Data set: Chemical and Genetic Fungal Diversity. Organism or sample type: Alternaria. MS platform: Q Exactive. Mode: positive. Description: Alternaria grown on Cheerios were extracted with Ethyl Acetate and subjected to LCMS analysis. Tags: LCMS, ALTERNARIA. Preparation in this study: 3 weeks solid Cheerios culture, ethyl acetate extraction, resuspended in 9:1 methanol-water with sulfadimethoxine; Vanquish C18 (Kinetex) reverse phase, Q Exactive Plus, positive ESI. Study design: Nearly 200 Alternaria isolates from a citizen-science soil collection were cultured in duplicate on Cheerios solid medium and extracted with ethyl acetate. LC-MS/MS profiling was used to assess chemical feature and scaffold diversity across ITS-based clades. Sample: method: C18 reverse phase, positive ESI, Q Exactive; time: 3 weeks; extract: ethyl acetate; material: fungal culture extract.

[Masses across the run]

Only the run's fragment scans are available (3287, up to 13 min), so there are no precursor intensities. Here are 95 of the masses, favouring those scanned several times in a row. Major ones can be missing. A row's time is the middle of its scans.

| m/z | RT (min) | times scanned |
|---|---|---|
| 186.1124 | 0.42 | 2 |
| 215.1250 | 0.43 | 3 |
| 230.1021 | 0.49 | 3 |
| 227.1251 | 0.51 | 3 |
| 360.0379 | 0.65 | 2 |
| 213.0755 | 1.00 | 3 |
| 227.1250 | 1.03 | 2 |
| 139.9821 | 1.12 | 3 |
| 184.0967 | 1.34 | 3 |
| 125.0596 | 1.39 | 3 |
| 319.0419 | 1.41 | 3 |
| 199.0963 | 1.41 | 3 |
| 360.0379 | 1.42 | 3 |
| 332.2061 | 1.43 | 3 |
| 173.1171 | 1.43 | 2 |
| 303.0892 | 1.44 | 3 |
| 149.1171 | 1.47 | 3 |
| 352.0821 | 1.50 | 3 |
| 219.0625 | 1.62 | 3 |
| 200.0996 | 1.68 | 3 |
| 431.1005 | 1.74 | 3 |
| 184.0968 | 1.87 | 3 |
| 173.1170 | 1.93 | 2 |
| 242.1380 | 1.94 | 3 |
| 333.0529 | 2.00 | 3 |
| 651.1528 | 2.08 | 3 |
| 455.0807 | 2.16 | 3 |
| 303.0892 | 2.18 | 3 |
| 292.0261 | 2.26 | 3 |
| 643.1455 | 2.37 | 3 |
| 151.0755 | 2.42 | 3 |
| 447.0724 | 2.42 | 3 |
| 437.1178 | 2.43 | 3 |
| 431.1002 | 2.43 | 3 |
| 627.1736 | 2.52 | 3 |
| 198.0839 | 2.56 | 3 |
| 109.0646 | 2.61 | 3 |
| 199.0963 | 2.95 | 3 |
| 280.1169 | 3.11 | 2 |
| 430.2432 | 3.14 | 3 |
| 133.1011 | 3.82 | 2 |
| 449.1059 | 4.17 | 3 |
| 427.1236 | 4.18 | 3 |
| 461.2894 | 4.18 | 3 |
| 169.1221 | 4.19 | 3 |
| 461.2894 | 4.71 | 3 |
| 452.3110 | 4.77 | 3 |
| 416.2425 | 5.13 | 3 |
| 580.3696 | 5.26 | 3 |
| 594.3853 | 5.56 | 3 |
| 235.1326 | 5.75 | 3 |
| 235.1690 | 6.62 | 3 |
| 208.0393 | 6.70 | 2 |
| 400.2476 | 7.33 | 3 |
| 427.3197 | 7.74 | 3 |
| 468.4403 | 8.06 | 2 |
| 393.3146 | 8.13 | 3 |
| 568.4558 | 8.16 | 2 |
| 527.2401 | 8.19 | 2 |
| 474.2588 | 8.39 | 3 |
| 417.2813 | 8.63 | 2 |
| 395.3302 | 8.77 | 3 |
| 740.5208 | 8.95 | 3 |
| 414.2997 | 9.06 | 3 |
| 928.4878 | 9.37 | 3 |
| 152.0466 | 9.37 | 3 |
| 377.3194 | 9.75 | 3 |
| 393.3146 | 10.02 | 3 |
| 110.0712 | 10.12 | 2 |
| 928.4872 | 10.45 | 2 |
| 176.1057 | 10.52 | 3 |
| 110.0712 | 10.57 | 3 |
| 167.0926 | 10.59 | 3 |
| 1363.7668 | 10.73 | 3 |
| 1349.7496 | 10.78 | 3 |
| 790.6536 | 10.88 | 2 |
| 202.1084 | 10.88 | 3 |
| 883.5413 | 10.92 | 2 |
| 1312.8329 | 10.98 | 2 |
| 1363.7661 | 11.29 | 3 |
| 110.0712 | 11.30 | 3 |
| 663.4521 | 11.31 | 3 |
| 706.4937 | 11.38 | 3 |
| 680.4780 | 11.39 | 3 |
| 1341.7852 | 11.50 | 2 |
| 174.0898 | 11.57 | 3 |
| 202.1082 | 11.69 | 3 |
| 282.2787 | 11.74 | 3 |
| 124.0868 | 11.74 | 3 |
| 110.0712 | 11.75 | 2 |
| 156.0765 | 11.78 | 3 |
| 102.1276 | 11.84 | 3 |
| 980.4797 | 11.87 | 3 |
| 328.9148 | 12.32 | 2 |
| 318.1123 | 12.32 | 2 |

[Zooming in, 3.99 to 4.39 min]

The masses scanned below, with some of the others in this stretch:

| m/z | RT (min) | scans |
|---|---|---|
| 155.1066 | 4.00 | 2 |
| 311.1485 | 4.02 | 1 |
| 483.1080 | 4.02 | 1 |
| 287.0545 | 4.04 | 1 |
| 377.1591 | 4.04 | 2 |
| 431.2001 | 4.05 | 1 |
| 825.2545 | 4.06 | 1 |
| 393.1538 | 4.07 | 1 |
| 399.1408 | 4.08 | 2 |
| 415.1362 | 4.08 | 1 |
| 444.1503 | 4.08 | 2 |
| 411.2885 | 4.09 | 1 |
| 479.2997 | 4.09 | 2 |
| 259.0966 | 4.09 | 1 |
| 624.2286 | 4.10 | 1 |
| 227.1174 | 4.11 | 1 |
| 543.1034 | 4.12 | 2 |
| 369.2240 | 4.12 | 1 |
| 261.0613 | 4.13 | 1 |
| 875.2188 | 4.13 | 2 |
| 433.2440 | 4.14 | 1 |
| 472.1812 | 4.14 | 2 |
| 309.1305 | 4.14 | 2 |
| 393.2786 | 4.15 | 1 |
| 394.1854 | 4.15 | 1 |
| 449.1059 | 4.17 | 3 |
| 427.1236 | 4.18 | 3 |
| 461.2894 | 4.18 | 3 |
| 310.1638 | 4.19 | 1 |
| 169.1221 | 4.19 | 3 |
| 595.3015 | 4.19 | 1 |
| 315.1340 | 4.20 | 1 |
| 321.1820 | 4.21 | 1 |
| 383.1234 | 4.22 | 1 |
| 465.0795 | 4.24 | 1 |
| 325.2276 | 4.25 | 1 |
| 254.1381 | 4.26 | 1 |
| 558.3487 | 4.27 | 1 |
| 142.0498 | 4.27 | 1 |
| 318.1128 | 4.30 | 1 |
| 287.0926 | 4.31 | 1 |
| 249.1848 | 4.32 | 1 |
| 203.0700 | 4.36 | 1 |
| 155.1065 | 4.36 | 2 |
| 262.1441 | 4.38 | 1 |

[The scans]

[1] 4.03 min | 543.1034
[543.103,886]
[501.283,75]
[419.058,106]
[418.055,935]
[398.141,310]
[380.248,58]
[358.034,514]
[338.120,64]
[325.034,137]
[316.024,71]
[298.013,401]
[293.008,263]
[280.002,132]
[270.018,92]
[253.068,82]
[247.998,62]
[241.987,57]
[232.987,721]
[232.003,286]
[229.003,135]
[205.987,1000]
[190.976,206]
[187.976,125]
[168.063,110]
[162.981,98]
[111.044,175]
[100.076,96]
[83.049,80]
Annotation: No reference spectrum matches. No formula scored well. Low-mass fragments fit 111.044 C6H7O2+, 100.076 C5H10NO+, 83.049 C5H7O+.

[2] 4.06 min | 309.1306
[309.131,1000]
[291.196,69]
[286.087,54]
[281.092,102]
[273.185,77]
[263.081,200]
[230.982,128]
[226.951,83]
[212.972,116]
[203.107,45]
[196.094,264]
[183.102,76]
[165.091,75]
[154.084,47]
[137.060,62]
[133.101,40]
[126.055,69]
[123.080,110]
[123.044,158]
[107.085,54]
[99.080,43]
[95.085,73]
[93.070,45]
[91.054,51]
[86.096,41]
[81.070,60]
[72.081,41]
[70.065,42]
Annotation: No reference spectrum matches. No formula scored well. Low-mass fragments fit 137.060 C8H9O2+, 133.101 C10H13+, 126.055 C6H8NO2+, 123.080 C8H11O+, 123.044 C7H7O2+, 107.085 C8H11+, 99.080 C6H11O+, 95.085 C7H11+, 93.070 C7H9+, 91.054 C7H7+, 86.096 C5H12N+, 81.070 C6H9+, 72.081 C4H10N+, 70.065 C4H8N+. Commonly read as 91.054 (benzyl or tropylium), 86.096 (leucine or isoleucine immonium), 70.065 (proline immonium), though other structures fit.

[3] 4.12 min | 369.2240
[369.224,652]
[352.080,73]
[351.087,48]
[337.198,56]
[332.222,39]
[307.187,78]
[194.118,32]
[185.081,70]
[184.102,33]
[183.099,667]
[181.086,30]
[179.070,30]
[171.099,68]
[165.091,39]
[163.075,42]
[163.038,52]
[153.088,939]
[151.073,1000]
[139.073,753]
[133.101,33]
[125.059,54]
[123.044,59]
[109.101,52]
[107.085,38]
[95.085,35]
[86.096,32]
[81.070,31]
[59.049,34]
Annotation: Best ion formula, uncertain: C18H34NaO6+. This ion alone may not settle the call. Confidence 0.74.
Peaks:
  369.224 = precursor
  337.198 = C17H30NaO5+ (loss of CH4O)
  307.187 = C16H28NaO4+ (loss of C2H6O2)
  185.081 = C9H13O4+
  183.099 = C8H16NaO3+
  171.099 = C7H16NaO3+
  163.075 = C10H11O2+
  153.088 = C7H14NaO2+
  151.073 = C7H12NaO2+
  139.073 = C6H12NaO2+
  125.059 = C7H9O2+
  123.044 = C7H7O2+
  109.101 = C8H13+

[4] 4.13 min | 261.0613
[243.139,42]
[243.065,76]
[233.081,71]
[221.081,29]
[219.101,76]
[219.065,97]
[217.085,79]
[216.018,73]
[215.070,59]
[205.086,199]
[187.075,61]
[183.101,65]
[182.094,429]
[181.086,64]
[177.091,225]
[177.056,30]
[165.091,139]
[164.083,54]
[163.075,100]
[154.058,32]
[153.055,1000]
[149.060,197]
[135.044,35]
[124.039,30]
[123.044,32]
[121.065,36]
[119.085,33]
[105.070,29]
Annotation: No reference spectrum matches. Formula candidates: C11H17O3S2+ 0.25. Low-mass fragments fit 153.055 C8H9O3+.

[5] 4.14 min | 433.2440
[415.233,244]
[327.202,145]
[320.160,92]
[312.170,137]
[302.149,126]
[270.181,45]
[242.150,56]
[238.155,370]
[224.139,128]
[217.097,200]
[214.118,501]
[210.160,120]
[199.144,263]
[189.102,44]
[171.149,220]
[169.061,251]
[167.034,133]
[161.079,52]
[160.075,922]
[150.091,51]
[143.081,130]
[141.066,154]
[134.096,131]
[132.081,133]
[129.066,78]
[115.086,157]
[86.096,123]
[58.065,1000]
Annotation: Tentatively CC(C)CC1NC(=O)C(C)N(C)C(=O)CNC(=O)C(C(O)c2ccccc2)N(C)C1=O or a related isomer (C22H32N4O5, [M+H]+). Confidence 0.66.
Peaks:
  415.233 = C22H31N4O4+ (loss of H2O)
  327.202 = C15H27N4O4+
  320.160 = C16H22N3O4+
  312.170 = C18H22N3O2+
  302.149 = C16H20N3O3+
  270.181 = C13H24N3O3+
  242.150 = C11H20N3O3+
  238.155 = C12H20N3O2+
  224.139 = C11H18N3O2+
  217.097 = C12H13N2O2+
  214.118 = C9H16N3O3+
  210.160 = C11H20N3O+
  199.144 = C10H19N2O2+
  189.102 = C11H13N2O+
  171.149 = C9H19N2O+
  169.061 = C7H9N2O3+
  167.034 = C8H7O4+
  160.075 = C10H10NO+
  150.091 = C9H12NO+
  143.081 = C6H11N2O2+
  141.066 = C6H9N2O2+
  134.096 = C9H12N+
  132.081 = C9H10N+
  129.066 = C5H9N2O2+
  115.086 = C5H11N2O+
  86.096 = C5H12N+
  58.065 = C3H8N+

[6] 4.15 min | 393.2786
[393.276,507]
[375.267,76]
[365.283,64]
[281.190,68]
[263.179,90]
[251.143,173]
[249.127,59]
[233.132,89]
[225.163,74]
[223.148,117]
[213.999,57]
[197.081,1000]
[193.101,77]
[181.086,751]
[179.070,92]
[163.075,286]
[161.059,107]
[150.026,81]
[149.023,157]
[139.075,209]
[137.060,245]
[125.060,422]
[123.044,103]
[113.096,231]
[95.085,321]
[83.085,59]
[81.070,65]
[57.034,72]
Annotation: Best ion formula, uncertain: C27H37O2+. This ion alone may not settle the call. Confidence 0.79.
Peaks:
  393.276 = precursor
  375.267 = C27H35O+ (loss of H2O)
  365.283 = C26H37O+ (loss of CO)
  281.190 = C20H25O+
  263.179 = C20H23+
  251.143 = C18H19O+
  249.127 = C18H17O+
  233.132 = C18H17+
  225.163 = C17H21+
  223.148 = C17H19+
  193.101 = C15H13+
  163.075 = C10H11O2+
  161.059 = C10H9O2+
  139.075 = C8H11O2+
  137.060 = C8H9O2+
  125.060 = C7H9O2+
  123.044 = C7H7O2+
  113.096 = C7H13O+
  95.085 = C7H11+
  83.085 = C6H11+
  81.070 = C6H9+
  57.034 = C3H5O+

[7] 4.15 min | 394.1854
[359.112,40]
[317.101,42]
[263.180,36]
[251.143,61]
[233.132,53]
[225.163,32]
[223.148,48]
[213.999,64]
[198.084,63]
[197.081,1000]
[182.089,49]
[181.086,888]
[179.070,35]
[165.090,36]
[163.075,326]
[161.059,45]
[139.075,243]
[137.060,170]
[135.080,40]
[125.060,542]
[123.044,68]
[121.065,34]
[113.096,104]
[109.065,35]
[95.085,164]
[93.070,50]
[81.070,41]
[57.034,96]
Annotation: C20H28NO7+; most likely C20H24O7 as [M+NH4]+. No structure assigned. Confidence 0.98.
Peaks:
  317.101 = C17H17O6+
  251.143 = C18H19O+
  233.132 = C18H17+
  223.148 = C17H19+
  213.999 = C7H4NO7+
  197.081 = C10H13O4+
  181.086 = C10H13O3+
  163.075 = C10H11O2+
  161.059 = C10H9O2+
  139.075 = C8H11O2+
  137.060 = C8H9O2+
  125.060 = C7H9O2+
  123.044 = C7H7O2+
  113.096 = C7H13O+
  95.085 = C7H11+
  93.070 = C7H9+
  81.070 = C6H9+
  57.034 = C3H5O+

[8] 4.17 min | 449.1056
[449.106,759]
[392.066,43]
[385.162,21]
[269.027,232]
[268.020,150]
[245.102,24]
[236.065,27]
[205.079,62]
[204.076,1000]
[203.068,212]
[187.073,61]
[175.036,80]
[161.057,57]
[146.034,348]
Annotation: C20H26NaO6S2+; most likely C20H26O6S2 as [M+Na]+. No structure assigned. Confidence 0.73.
Peaks:
  449.106 = precursor
  269.027 = C10H14NaO3S2+
  268.020 = C10H13NaO3S2+•
  204.076 = C10H13NaO3+•
  203.068 = C10H12NaO3+
  187.073 = C10H12NaO2+
  175.036 = C8H8NaO3+
  161.057 = C8H10NaO2+
  146.034 = C7H7NaO2+•

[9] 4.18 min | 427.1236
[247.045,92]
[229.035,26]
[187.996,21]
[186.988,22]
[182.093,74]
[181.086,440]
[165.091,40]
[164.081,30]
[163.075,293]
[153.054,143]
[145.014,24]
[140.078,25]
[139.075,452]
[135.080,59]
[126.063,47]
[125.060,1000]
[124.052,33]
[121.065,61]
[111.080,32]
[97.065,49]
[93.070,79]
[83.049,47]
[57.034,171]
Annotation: Comes out with scan 8, and together they fit one molecule, C20H26O6S2, as [M+Na]+ there and [M+H]+ here. So this ion is probably C20H27O6S2+.
Peaks:
  247.045 = C10H15O3S2+
  181.086 = C10H13O3+
  163.075 = C10H11O2+
  153.054 = C8H9O3+
  139.075 = C8H11O2+
  135.080 = C9H11O+
  125.060 = C7H9O2+
  121.065 = C8H9O+
  97.065 = C6H9O+
  93.070 = C7H9+
  83.049 = C5H7O+
  57.034 = C3H5O+

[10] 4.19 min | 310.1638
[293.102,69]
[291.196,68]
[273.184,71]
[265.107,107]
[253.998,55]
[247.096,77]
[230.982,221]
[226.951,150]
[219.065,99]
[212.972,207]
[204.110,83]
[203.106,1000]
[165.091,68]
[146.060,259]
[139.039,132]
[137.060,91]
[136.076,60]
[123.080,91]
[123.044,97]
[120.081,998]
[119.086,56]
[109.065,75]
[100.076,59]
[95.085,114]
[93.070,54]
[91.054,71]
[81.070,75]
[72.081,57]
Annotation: Best ion formula, uncertain: C16H24NO5+. Confidence 0.50.
Peaks:
  265.107 = C14H17O5+ (loss of C2H7N)
  247.096 = C14H15O4+
  203.106 = C13H15O2+
  165.091 = C10H13O2+
  139.039 = C7H7O3+
  137.060 = C8H9O2+
  123.080 = C8H11O+
  123.044 = C7H7O2+
  119.086 = C9H11+
  109.065 = C7H9O+
  95.085 = C7H11+
  93.070 = C7H9+
  91.054 = C7H7+
  81.070 = C6H9+

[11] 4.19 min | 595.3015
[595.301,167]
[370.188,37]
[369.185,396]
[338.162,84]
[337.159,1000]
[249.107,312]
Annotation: Best ion formula, uncertain: C36H44NaO6+. This ion alone may not settle the call. Confidence 0.51.
Peaks:
  595.301 = precursor
  369.185 = C26H25O2+
  337.159 = C25H21O+

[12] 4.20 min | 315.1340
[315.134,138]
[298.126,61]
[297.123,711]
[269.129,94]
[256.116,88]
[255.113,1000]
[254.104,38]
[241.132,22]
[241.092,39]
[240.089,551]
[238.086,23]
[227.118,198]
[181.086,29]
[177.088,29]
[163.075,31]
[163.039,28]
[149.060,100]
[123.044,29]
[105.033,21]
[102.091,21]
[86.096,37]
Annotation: C17H19N2O4+; most likely C17H18N2O4 as [M+H]+. No structure assigned. Confidence 0.95.
Peaks:
  315.134 = precursor
  297.123 = C17H17N2O3+ (loss of H2O)
  269.129 = C16H17N2O2+ (loss of CH2O2)
  255.113 = C15H15N2O2+ (loss of C2H4O2)
  240.089 = C14H12N2O2+•
  227.118 = C14H15N2O+ (loss of C3H4O3)
  149.060 = C9H9O2+

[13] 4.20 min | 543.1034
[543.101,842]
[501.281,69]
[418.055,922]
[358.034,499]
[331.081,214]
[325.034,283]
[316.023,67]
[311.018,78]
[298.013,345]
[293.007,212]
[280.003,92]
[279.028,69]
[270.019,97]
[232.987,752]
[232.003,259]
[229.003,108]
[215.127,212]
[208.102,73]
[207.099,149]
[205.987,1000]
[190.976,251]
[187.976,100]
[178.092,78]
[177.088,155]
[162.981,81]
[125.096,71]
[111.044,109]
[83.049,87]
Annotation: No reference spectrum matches. No formula scored well. Low-mass fragments fit 125.096 C8H13O+, 111.044 C6H7O2+, 83.049 C5H7O+.

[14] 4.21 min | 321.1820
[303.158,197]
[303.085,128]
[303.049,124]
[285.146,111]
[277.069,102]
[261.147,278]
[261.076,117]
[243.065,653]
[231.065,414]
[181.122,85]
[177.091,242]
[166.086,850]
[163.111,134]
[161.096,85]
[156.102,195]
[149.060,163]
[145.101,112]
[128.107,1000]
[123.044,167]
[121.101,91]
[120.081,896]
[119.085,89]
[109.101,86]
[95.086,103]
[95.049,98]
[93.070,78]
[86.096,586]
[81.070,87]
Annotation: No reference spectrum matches. No formula scored well. Low-mass fragments fit 163.111 C11H15O+, 156.102 C8H14NO2+, 145.101 C11H13+, 128.107 C7H14NO+, 123.044 C7H7O2+, 121.101 C9H13+, 120.081 C8H10N+, 119.085 C9H11+, 109.101 C8H13+, 95.086 C7H11+, 95.049 C6H7O+, 93.070 C7H9+, 86.096 C5H12N+, 81.070 C6H9+. Commonly read as 120.081 (phenylalanine immonium), 86.096 (leucine or isoleucine immonium), though other structures fit.

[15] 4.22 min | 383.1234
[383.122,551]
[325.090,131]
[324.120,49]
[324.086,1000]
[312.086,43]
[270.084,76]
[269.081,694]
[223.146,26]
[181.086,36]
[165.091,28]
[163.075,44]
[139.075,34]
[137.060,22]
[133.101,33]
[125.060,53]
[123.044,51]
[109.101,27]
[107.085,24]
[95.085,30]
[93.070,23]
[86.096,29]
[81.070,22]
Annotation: Ion C20H19N2O6+; neutral C20H18N2O6, RDBE 13; structure open.
Peaks:
  383.122 = precursor
  324.086 = C18H14NO5+ (loss of C2H5NO)
  312.086 = C17H14NO5+ (loss of C3H5NO)
  269.081 = C16H13O4+
  163.075 = C10H11O2+
  125.060 = C7H9O2+
  123.044 = C7H7O2+

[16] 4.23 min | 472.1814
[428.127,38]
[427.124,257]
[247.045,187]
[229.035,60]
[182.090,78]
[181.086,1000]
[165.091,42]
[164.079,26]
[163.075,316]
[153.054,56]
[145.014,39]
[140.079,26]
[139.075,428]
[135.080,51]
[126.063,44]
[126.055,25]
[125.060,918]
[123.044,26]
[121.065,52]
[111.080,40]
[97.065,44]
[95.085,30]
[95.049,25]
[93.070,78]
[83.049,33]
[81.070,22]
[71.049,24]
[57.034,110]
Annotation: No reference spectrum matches. No formula scored well. Mass differences fit C2H7N to 427.124. Low-mass fragments fit 153.054 C8H9O3+, 139.075 C8H11O2+, 135.080 C9H11O+, 125.060 C7H9O2+, 121.065 C8H9O+, 93.070 C7H9+, 57.034 C3H5O+.

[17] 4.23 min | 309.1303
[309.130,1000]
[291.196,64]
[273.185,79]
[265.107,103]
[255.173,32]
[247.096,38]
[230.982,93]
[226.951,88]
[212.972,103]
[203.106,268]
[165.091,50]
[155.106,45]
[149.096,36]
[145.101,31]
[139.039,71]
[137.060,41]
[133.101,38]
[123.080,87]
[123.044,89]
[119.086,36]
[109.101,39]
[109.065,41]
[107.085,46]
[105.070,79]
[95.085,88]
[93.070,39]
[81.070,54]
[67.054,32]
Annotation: Best ion formula, uncertain: C14H22NaO6+. This scan alone may not settle the call. Confidence 0.68.
Peaks:
  309.130 = precursor
  203.106 = C13H15O2+
  165.091 = C10H13O2+
  155.106 = C9H15O2+
  149.096 = C10H13O+
  145.101 = C11H13+
  139.039 = C7H7O3+
  137.060 = C8H9O2+
  133.101 = C10H13+
  123.080 = C8H11O+
  123.044 = C7H7O2+
  119.086 = C9H11+
  109.101 = C8H13+
  109.065 = C7H9O+
  107.085 = C8H11+
  105.070 = C8H9+
  95.085 = C7H11+
  93.070 = C7H9+
  81.070 = C6H9+
  67.054 = C5H7+

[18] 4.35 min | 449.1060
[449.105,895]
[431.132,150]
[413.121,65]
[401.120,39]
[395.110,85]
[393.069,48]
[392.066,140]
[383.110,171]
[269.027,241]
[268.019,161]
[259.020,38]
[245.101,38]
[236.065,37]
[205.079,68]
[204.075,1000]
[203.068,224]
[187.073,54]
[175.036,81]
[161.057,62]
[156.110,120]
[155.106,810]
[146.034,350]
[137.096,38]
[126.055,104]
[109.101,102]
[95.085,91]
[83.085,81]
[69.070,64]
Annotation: Best ion formula, uncertain: C20H26NaO6S2+. This scan alone may not settle the call. Confidence 0.70.
Peaks:
  449.105 = precursor
  269.027 = C10H14NaO3S2+
  268.019 = C10H13NaO3S2+•
  204.075 = C10H13NaO3+•
  203.068 = C10H12NaO3+
  187.073 = C10H12NaO2+
  175.036 = C8H8NaO3+
  161.057 = C8H10NaO2+
  155.106 = C9H15O2+
  146.034 = C7H7NaO2+•
  109.101 = C8H13+
  95.085 = C7H11+
  83.085 = C6H11+
  69.070 = C5H9+

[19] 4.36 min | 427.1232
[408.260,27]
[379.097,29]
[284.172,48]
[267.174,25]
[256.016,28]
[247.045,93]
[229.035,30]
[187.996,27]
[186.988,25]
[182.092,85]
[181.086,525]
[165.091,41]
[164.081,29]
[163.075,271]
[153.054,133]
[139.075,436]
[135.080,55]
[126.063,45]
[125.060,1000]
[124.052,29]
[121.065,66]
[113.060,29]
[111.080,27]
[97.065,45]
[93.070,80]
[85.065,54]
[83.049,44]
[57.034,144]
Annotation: Appears at about the same time as scan 8, and together they fit one molecule, C20H26O6S2, as [M+Na]+ there and [M+H]+ here. Going by this scan only: C19H23O11+ fits the precursor's mass; [M+H]+ of C19H22O11. Structure not assigned.
Peaks:
  247.045 = C9H11O8+
  181.086 = C10H13O3+
  165.091 = C10H13O2+
  163.075 = C10H11O2+
  153.054 = C8H9O3+
  139.075 = C8H11O2+
  135.080 = C9H11O+
  125.060 = C7H9O2+
  121.065 = C8H9O+
  97.065 = C6H9O+
  93.070 = C7H9+
  85.065 = C5H9O+
  83.049 = C5H7O+
  57.034 = C3H5O+

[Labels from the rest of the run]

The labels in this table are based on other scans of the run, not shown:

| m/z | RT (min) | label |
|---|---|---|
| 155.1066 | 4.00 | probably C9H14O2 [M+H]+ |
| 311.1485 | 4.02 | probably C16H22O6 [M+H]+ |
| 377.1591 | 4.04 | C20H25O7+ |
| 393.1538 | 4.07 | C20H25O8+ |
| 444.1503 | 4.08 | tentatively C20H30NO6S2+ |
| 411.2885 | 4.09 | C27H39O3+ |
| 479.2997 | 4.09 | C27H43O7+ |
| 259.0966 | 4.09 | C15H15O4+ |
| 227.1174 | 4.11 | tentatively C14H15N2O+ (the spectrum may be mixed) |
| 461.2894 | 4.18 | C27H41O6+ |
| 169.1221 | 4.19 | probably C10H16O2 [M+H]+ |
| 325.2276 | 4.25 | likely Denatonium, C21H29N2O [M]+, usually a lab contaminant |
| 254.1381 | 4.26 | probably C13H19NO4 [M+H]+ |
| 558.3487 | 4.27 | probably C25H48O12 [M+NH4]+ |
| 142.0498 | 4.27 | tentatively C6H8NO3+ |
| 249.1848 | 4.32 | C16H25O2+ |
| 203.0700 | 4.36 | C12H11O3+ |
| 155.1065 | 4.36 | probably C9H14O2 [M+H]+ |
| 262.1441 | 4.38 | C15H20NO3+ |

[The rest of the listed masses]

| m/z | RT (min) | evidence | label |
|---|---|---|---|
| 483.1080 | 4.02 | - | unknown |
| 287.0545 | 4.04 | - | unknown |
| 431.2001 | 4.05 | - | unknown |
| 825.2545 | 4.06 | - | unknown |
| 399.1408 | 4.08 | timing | probably [M+Na]+ of the molecule that gives 394.1854 (C20H24O7) |
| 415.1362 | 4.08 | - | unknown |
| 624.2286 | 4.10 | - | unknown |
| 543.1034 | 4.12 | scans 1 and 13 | unknown |
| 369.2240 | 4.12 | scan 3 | tentatively C18H34NaO6+ |
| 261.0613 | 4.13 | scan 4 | unknown |
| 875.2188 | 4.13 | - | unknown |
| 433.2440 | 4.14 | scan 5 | tentatively CC(C)CC1NC(=O)C(C)N(C)C(=O)CNC(=O)C(C(O)c2ccccc2)N(C)C1=O or an isomer, C22H32N4O5 [M+H]+ |
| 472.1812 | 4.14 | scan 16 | unknown |
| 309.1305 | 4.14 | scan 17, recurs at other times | tentatively C14H22NaO6+ (perhaps background, or a peak's tail) |
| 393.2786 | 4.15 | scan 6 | tentatively C27H37O2+ |
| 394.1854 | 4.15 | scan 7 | probably C20H24O7 [M+NH4]+ |
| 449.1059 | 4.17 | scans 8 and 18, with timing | probably C20H26O6S2 [M+Na]+, though it may just be [M+Na]+ of the molecule that gives 427.1236 (C19H22O11) |
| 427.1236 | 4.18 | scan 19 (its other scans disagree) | probably C19H22O11 [M+H]+ |
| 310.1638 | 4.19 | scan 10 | tentatively C16H24NO5+ |
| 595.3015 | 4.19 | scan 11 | tentatively C36H44NaO6+ |
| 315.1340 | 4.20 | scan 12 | probably C17H18N2O4 [M+H]+ |
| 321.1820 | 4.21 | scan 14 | unknown |
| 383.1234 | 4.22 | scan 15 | C20H19N2O6+ |
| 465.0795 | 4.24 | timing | probably [M+K]+ of the molecule that gives 427.1236 (C19H22O11) |
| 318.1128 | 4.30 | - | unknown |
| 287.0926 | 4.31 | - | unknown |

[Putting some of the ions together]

- At 4.15 min, 2 masses probably come from one molecule, C20H24O7: 394.1854 [M+NH4]+ and 399.1408 [M+Na]+.
- At 4.18 min, 2 masses probably come from one molecule, C19H22O11: 427.1236 [M+H]+ and 465.0795 [M+K]+.